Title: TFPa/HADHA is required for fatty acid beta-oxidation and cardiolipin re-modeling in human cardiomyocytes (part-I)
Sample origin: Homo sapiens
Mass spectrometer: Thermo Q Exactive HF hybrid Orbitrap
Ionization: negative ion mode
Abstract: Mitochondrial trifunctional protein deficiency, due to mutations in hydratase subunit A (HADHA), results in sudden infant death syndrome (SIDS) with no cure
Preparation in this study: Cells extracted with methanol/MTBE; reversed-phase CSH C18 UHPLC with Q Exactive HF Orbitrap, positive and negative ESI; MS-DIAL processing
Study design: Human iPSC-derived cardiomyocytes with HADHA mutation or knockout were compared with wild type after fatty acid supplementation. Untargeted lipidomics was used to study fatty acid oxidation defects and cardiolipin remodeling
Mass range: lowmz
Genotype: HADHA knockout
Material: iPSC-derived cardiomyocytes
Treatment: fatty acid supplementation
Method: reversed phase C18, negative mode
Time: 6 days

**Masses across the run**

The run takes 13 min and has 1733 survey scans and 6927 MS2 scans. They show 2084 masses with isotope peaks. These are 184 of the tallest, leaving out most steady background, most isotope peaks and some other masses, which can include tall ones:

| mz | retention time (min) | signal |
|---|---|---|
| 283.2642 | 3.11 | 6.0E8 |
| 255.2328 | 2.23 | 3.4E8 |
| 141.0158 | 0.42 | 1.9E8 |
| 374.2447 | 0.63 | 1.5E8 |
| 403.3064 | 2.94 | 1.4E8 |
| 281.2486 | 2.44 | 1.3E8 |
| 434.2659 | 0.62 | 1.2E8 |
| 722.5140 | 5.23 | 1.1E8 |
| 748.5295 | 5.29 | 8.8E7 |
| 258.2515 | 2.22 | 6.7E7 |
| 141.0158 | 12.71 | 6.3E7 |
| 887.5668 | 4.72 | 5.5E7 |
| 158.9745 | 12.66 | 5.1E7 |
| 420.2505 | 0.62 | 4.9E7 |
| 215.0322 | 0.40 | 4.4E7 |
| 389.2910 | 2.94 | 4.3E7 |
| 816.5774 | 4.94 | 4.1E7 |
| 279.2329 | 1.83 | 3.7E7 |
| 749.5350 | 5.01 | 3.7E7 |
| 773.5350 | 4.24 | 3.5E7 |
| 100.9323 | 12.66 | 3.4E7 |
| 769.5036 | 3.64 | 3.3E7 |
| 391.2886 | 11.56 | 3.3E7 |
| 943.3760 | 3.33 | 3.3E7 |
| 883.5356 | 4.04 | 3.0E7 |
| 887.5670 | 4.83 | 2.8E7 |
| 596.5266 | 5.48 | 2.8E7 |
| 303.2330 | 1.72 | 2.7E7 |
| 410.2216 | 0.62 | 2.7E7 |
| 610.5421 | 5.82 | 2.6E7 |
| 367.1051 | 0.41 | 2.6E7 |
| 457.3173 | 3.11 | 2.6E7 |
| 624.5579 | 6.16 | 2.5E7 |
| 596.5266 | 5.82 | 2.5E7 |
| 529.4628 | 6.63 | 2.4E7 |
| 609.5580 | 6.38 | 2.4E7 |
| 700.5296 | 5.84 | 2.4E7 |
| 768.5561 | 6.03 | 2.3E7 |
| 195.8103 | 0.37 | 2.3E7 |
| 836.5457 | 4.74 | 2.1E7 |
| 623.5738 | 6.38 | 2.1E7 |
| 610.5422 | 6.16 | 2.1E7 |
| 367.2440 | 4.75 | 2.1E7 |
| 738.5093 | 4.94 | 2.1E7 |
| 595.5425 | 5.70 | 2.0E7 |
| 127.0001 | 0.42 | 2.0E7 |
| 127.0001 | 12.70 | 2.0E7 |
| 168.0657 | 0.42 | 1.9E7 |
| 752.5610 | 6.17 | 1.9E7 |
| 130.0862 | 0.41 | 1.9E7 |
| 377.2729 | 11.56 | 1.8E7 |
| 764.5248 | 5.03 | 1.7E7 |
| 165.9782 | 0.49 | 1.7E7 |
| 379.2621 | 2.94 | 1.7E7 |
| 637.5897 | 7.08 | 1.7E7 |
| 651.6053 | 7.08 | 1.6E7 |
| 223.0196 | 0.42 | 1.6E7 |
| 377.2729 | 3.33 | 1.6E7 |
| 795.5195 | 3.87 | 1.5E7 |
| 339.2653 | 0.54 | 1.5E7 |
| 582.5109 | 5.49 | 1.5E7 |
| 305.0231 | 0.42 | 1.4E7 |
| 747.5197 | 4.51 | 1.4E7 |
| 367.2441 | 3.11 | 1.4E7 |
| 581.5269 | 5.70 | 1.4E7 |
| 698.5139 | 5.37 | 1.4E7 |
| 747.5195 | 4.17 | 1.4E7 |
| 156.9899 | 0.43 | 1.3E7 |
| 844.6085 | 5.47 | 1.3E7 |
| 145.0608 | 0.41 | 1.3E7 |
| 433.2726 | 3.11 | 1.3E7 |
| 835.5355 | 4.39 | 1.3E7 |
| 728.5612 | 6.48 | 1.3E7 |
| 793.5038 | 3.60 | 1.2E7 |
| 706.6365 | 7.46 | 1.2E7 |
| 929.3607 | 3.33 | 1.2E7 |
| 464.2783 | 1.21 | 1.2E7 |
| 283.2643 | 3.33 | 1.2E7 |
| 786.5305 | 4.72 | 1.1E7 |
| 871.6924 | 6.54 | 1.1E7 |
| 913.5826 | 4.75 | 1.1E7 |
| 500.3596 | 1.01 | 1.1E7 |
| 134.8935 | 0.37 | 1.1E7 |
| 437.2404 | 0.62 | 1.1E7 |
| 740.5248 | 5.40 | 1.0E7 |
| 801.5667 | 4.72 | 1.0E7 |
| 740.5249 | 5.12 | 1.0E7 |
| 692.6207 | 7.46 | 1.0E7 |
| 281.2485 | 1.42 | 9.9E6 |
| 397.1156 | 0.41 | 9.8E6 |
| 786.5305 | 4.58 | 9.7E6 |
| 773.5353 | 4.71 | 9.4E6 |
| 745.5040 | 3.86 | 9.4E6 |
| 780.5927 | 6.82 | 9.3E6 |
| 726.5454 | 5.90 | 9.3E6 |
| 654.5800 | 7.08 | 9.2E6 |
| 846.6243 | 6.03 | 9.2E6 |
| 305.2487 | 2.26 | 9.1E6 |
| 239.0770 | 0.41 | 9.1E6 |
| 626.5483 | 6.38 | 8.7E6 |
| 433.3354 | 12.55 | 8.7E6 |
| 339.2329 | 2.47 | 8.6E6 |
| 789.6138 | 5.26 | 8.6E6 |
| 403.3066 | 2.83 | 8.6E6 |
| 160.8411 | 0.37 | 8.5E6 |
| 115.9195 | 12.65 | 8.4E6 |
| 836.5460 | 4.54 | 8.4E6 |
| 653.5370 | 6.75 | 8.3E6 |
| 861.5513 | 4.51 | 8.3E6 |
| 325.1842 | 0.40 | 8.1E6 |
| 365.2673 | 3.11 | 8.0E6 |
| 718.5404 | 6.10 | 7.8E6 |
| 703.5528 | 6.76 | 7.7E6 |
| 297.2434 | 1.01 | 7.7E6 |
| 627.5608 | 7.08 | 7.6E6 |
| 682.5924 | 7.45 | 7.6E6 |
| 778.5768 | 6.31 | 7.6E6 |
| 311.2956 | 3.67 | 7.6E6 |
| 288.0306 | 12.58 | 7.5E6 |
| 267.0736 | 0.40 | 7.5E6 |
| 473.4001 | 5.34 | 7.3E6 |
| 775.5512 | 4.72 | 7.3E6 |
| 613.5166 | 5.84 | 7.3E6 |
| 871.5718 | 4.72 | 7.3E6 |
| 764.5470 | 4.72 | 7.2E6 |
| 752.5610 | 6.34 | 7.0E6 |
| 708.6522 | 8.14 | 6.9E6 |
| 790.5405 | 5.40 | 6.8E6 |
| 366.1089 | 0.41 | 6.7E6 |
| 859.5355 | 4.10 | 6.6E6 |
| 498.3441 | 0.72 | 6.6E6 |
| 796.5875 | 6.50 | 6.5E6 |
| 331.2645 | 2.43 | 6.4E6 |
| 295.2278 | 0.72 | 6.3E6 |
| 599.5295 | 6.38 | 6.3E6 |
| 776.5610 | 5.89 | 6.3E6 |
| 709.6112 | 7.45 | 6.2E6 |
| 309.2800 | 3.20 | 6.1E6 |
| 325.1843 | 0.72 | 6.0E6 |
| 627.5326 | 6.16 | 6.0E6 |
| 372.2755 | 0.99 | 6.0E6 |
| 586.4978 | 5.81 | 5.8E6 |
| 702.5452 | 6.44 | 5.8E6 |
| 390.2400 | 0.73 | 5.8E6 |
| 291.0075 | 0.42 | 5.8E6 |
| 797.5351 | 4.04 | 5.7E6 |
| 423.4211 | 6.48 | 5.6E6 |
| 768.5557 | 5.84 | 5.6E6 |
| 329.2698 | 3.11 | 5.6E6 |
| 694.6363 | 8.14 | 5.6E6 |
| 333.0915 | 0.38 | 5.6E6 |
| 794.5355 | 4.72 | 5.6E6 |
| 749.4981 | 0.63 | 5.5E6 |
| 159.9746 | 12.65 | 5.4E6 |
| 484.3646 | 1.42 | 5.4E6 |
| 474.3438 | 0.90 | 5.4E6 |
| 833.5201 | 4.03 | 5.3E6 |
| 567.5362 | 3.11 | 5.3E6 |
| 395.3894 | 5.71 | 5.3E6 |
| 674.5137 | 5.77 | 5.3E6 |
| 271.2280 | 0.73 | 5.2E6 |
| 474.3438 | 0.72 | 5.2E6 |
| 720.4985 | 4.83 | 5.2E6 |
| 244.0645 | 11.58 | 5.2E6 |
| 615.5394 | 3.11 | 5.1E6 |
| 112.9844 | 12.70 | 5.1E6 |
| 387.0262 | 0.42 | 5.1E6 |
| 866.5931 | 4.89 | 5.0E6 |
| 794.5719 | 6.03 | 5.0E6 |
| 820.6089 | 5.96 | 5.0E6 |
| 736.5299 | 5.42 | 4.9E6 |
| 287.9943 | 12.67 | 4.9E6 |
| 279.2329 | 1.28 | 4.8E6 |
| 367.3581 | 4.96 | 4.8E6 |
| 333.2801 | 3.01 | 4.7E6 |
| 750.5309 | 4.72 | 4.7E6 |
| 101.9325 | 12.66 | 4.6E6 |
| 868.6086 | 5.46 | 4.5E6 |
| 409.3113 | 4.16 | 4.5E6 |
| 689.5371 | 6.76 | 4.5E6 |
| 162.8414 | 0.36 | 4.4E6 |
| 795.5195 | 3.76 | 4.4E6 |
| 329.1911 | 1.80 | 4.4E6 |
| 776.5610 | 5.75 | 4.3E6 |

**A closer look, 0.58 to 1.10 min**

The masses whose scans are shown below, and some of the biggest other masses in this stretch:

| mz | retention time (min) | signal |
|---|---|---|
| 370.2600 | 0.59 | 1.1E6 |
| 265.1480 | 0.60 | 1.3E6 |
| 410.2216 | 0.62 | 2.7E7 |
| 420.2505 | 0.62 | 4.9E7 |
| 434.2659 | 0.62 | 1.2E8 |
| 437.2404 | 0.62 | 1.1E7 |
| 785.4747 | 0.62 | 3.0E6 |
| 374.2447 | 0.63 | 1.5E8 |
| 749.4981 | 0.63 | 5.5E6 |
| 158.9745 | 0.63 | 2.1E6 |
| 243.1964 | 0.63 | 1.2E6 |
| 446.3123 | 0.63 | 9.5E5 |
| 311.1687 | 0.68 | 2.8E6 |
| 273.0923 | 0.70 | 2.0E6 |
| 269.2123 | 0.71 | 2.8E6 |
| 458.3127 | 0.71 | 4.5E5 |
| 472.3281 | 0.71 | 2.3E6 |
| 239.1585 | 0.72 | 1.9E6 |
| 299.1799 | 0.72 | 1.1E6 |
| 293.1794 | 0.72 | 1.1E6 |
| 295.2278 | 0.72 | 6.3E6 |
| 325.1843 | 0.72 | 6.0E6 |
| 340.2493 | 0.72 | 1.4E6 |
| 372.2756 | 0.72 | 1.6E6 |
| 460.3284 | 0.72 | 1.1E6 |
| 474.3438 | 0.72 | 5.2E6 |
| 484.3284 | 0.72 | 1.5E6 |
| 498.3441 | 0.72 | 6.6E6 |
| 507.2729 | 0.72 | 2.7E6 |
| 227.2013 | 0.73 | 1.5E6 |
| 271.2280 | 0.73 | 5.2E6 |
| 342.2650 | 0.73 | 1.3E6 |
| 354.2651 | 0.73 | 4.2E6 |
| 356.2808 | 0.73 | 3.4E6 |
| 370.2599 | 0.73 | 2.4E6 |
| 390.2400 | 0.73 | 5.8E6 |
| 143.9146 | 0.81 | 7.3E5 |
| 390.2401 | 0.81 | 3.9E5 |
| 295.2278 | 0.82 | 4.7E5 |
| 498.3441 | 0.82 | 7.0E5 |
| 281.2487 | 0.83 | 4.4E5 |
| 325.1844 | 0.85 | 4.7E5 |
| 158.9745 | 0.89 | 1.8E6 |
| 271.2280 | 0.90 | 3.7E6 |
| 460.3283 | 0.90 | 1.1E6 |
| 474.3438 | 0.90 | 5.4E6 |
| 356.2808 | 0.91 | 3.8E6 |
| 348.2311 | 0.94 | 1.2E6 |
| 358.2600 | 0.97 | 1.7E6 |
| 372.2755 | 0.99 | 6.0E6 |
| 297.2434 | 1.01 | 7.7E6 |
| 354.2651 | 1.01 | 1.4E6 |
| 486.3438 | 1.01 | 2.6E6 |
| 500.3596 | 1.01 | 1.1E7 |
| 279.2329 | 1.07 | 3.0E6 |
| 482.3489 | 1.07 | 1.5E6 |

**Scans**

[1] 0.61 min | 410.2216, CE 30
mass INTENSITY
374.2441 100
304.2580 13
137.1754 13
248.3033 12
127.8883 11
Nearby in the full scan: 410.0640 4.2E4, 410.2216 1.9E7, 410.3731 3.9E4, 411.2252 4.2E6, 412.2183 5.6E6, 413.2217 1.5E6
Losses from the precursor: HCl to 374.2441. Candidate ion formulas, none certain: C21H33ClN3O3- 0.10.

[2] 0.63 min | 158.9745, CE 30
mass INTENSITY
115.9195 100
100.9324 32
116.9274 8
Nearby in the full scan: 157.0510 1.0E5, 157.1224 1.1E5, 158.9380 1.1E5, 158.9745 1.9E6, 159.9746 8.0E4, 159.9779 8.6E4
Reads as inorganic or metal-containing ion.

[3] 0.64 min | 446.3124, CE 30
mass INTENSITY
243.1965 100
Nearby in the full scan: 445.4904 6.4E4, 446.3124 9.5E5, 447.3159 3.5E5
Ion formula probably C23H44NO7-. This ion alone may not settle the call.
Assigned peaks:
243.1965: C14H27O3-

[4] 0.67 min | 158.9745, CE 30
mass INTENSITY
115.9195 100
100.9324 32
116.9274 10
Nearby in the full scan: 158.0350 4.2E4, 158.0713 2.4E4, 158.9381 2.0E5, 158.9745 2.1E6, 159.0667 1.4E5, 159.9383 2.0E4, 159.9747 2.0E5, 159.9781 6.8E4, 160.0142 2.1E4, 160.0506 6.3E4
Reads as inorganic or metal-containing ion.

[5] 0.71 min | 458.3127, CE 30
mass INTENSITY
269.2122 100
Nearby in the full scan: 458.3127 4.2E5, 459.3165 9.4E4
A weak lead: CAR 16:1;O, C23H43NO5, [M+HCOO]-.
Assigned peaks:
269.2122: C16H29O3-

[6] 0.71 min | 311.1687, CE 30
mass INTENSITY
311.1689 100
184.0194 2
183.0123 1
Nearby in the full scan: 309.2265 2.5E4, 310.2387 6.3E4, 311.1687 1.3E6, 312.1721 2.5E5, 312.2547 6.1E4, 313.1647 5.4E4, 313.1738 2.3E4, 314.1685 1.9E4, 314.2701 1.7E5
Likely formula C17H28O3S ([M-H]-, ion C17H27O3S-).
Chance of each structure for C17H28O3S [M-H]-:
4-undecan-2-ylbenzenesulfonic acid, CCCCCCCCCC(C)c1ccc(S(=O)(=O)O)cc1, p=19%
none of these, p=81%
Assigned peaks:
183.0123: C8H7O3S-
184.0194: C8H8O3S-•
311.1689: precursor

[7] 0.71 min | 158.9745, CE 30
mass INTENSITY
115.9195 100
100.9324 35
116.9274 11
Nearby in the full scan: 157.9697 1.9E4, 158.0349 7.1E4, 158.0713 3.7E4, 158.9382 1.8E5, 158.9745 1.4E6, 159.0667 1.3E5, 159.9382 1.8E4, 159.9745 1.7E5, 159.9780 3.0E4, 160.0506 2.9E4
Reads as inorganic or metal-containing ion.

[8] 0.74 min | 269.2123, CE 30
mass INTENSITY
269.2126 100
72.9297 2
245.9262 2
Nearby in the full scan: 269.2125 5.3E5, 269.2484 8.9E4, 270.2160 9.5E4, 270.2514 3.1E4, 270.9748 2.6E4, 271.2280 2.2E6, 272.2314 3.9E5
Ion formula probably C16H29O3-. This scan alone may not settle the call.

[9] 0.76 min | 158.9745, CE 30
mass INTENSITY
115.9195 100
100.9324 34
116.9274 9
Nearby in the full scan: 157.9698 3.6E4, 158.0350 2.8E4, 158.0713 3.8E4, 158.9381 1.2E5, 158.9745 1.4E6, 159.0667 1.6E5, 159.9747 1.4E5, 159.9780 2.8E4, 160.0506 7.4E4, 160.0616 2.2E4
Reads as inorganic or metal-containing ion.

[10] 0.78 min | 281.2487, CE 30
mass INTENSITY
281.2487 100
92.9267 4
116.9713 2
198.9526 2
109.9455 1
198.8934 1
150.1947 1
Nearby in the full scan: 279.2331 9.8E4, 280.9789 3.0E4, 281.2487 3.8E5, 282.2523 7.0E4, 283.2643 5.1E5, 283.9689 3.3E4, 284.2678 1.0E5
Reads as inorganic or metal-containing ion.

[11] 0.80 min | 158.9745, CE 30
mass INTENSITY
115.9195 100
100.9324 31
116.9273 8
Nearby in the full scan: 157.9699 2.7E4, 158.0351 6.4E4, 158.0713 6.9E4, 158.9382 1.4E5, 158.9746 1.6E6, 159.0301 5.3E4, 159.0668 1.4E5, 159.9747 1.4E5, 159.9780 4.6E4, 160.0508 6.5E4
Reads as inorganic or metal-containing ion.

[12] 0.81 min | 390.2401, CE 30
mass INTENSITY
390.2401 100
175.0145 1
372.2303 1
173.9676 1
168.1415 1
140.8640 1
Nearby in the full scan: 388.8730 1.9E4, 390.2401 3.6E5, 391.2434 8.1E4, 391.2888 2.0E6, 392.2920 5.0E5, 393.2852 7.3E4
Likely formula C21H33N3O4 ([M-H]-, ion C21H32N3O4-). This scan alone may not settle the call.
Chance of each structure for C21H33N3O4 [M-H]-:
CC(C)(C)C(=O)Nc1cc(NC(=O)C(C)(C)C)c(O)c(NC(=O)C(C)(C)C)c1 (in silico), p=11%
CC(C)(C)NC(=O)c1cc(NC(=O)C(C)(C)C)c(O)c(NC(=O)C(C)(C)C)c1, p=5%
none of these, p=84%
Assigned peaks:
372.2303: C21H30N3O3- (loss of H2O)
390.2401: precursor

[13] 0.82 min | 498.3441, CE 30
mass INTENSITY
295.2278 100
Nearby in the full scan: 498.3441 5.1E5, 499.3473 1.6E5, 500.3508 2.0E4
A weak lead: CAR 18:2;O, C25H45NO5, [M+CH3COO]-.
Assigned peaks:
295.2278: C18H31O3-

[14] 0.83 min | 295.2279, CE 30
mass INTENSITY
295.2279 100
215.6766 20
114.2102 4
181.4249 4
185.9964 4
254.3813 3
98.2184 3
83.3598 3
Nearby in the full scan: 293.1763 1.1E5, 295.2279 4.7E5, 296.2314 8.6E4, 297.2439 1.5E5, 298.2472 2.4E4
Comes out with scan 13, which has this ion among its fragments, so it may be a piece broken off in the ion source. Without that clue: Ion formula probably C18H31O3-. This scan alone may not settle the call.

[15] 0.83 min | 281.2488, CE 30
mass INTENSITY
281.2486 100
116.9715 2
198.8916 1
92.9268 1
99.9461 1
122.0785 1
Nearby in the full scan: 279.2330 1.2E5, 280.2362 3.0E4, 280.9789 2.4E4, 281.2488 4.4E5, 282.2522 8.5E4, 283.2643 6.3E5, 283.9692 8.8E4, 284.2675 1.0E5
Ion formula probably C18H33O2-.

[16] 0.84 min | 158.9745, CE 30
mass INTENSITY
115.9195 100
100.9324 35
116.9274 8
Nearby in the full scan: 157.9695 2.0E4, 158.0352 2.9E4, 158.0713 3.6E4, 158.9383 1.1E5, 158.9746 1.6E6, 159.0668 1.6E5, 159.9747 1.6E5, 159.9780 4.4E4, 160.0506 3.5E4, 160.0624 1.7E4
Reads as inorganic or metal-containing ion.

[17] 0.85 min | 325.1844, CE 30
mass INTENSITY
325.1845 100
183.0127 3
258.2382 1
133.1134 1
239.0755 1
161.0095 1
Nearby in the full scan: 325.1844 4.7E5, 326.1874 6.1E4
Likely formula C18H30O3S ([M-H]-, ion C18H29O3S-). This scan alone may not settle the call.
Chance of each structure for C18H30O3S [M-H]-:
4-dodecan-3-ylbenzenesulfonic acid, CCCCCCCCCC(CC)c1ccc(S(=O)(=O)O)cc1, p=16%
4-dodecan-6-ylbenzenesulfonic acid, CCCCCCC(CCCCC)c1ccc(S(=O)(=O)O)cc1, p=11%
4-dodecan-2-ylbenzenesulfonic acid, CCCCCCCCCCC(C)c1ccc(S(=O)(=O)O)cc1, p=6%
Dodecylbenzenesulfonic acid, CCCCCCCCCCCCc1ccc(S(=O)(=O)O)cc1, p=5%
none of these, p=62%
Assigned peaks:
183.0127: C8H7O3S-
239.0755: C12H15O3S- (loss of C6H14)
325.1845: precursor

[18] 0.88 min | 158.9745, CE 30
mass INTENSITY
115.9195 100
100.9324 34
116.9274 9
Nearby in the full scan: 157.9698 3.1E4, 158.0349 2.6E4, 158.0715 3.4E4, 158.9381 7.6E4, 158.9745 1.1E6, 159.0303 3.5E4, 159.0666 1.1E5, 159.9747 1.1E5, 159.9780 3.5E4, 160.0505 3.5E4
Reads as inorganic or metal-containing ion.

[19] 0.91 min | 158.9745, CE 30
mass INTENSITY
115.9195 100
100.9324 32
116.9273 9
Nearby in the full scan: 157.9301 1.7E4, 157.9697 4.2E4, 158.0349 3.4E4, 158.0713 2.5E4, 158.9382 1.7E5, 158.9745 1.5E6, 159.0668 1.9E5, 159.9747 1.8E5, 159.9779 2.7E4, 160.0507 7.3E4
Reads as inorganic or metal-containing ion.

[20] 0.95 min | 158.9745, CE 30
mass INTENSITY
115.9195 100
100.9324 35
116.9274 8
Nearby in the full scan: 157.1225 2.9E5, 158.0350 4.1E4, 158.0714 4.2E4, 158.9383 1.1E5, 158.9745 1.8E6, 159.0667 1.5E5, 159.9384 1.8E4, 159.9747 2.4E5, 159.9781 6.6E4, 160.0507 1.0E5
Reads as inorganic or metal-containing ion.

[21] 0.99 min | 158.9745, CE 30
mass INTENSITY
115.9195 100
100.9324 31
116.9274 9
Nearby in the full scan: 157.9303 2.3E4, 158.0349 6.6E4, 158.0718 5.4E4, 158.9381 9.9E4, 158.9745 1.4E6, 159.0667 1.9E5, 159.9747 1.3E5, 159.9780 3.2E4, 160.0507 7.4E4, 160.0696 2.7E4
Reads as inorganic or metal-containing ion.

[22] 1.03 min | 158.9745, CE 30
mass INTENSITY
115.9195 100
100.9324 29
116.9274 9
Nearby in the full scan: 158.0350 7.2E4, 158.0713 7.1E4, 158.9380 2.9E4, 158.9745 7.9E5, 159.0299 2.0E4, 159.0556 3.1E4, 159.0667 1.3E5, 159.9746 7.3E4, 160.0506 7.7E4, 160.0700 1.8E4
Reads as inorganic or metal-containing ion.

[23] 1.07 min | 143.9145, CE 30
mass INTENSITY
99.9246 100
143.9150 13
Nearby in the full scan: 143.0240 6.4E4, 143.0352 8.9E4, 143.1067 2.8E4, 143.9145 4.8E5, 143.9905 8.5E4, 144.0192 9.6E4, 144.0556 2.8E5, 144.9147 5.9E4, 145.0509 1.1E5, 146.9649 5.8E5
Reads as inorganic or metal-containing ion.

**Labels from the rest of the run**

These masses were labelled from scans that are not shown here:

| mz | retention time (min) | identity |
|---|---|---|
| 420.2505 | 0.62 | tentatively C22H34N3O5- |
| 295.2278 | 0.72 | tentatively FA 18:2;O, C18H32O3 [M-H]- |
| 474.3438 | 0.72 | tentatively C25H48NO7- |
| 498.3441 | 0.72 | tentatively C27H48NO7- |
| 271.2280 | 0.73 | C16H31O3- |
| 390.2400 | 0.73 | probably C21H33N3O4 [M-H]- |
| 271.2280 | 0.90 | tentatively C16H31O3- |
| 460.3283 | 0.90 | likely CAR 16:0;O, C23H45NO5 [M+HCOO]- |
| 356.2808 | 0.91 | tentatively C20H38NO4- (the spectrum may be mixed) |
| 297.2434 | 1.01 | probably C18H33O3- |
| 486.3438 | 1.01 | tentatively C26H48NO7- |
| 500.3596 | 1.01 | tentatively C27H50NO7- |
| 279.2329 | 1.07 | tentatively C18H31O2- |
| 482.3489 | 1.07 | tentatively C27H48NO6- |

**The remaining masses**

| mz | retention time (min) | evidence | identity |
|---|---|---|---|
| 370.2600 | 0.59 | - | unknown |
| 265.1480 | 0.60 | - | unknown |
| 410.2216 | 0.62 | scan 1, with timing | probably [M+Cl]- of the molecule that gives 420.2505 (tentatively C21H33N3O3) |
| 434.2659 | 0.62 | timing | probably [M+CH3COO]- of the molecule that gives 420.2505 (tentatively C21H33N3O3) |
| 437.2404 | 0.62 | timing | probably [M+NO3]- of the molecule that gives 420.2505 (tentatively C21H33N3O3) |
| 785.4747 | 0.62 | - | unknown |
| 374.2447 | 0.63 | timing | probably [M-H]- of the molecule that gives 420.2505 (tentatively C21H33N3O3) |
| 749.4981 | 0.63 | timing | probably [2M-H]- of the molecule that gives 420.2505 (tentatively C21H33N3O3) |
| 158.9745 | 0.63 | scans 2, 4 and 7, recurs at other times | probably an inorganic or metal-containing ion (perhaps background, or a peak's tail) |
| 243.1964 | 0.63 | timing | probably an in-source fragment of the molecule that gives 446.3123 (tentatively C23H44NO7-) |
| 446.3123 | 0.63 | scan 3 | tentatively C23H44NO7- |
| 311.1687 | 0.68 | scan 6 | probably C17H28O3S [M-H]- |
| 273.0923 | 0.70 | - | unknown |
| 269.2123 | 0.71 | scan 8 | tentatively C16H29O3- |
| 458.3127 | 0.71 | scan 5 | tentatively CAR 16:1;O, C23H43NO5 [M+HCOO]- |
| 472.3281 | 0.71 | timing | probably [M+CH3COO]- of the molecule that gives 458.3127 (tentatively CAR 16:1;O) |
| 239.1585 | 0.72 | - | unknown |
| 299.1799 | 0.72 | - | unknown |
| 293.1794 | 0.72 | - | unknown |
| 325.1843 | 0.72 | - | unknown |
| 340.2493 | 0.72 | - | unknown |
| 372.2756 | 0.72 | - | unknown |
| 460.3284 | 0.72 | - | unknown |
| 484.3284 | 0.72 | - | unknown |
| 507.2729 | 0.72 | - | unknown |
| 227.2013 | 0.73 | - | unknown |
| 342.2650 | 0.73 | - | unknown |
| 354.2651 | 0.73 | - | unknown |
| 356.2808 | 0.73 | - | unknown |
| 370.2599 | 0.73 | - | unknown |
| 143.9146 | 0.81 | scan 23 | probably an inorganic or metal-containing ion |
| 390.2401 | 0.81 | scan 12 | probably C21H33N3O4 [M-H]- |
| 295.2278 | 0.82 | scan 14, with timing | C18H31O3-, probably an in-source fragment of the molecule that gives 498.3441 (tentatively CAR 18:2;O) |
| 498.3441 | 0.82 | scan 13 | tentatively CAR 18:2;O, C25H45NO5 [M+CH3COO]- |
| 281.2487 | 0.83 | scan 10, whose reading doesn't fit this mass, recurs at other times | unknown (perhaps background, or a peak's tail) |
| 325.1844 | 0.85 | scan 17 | probably C18H30O3S [M-H]- |
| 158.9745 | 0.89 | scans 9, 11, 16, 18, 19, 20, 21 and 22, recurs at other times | probably an inorganic or metal-containing ion (perhaps background, or a peak's tail) |
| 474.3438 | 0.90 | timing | probably [M+CH3COO]- of the molecule that gives 460.3283 (likely CAR 16:0;O) |
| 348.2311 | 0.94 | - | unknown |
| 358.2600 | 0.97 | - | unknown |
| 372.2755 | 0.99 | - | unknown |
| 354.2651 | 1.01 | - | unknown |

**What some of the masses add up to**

- At 0.62 min, 6 masses probably come from one molecule, C21H33N3O3: 420.2505 [M+HCOO]-, 374.2447 [M-H]-, 434.2659 [M+CH3COO]-, 410.2216 [M+Cl]-, 437.2404 [M+NO3]- and 749.4981 [2M-H]-.
- At 0.71 min, 2 masses probably come from one molecule, tentatively CAR 16:1;O (C23H43NO5): 458.3127 [M+HCOO]- and 472.3281 [M+CH3COO]-.
- At 0.82 min, 2 masses probably come from one molecule, tentatively CAR 18:2;O (C25H45NO5): 498.3441 [M+CH3COO]- and 295.2278 fragment.
- At 0.90 min, 2 masses probably come from one molecule, likely CAR 16:0;O (C23H45NO5): 460.3283 [M+HCOO]- and 474.3438 [M+CH3COO]-.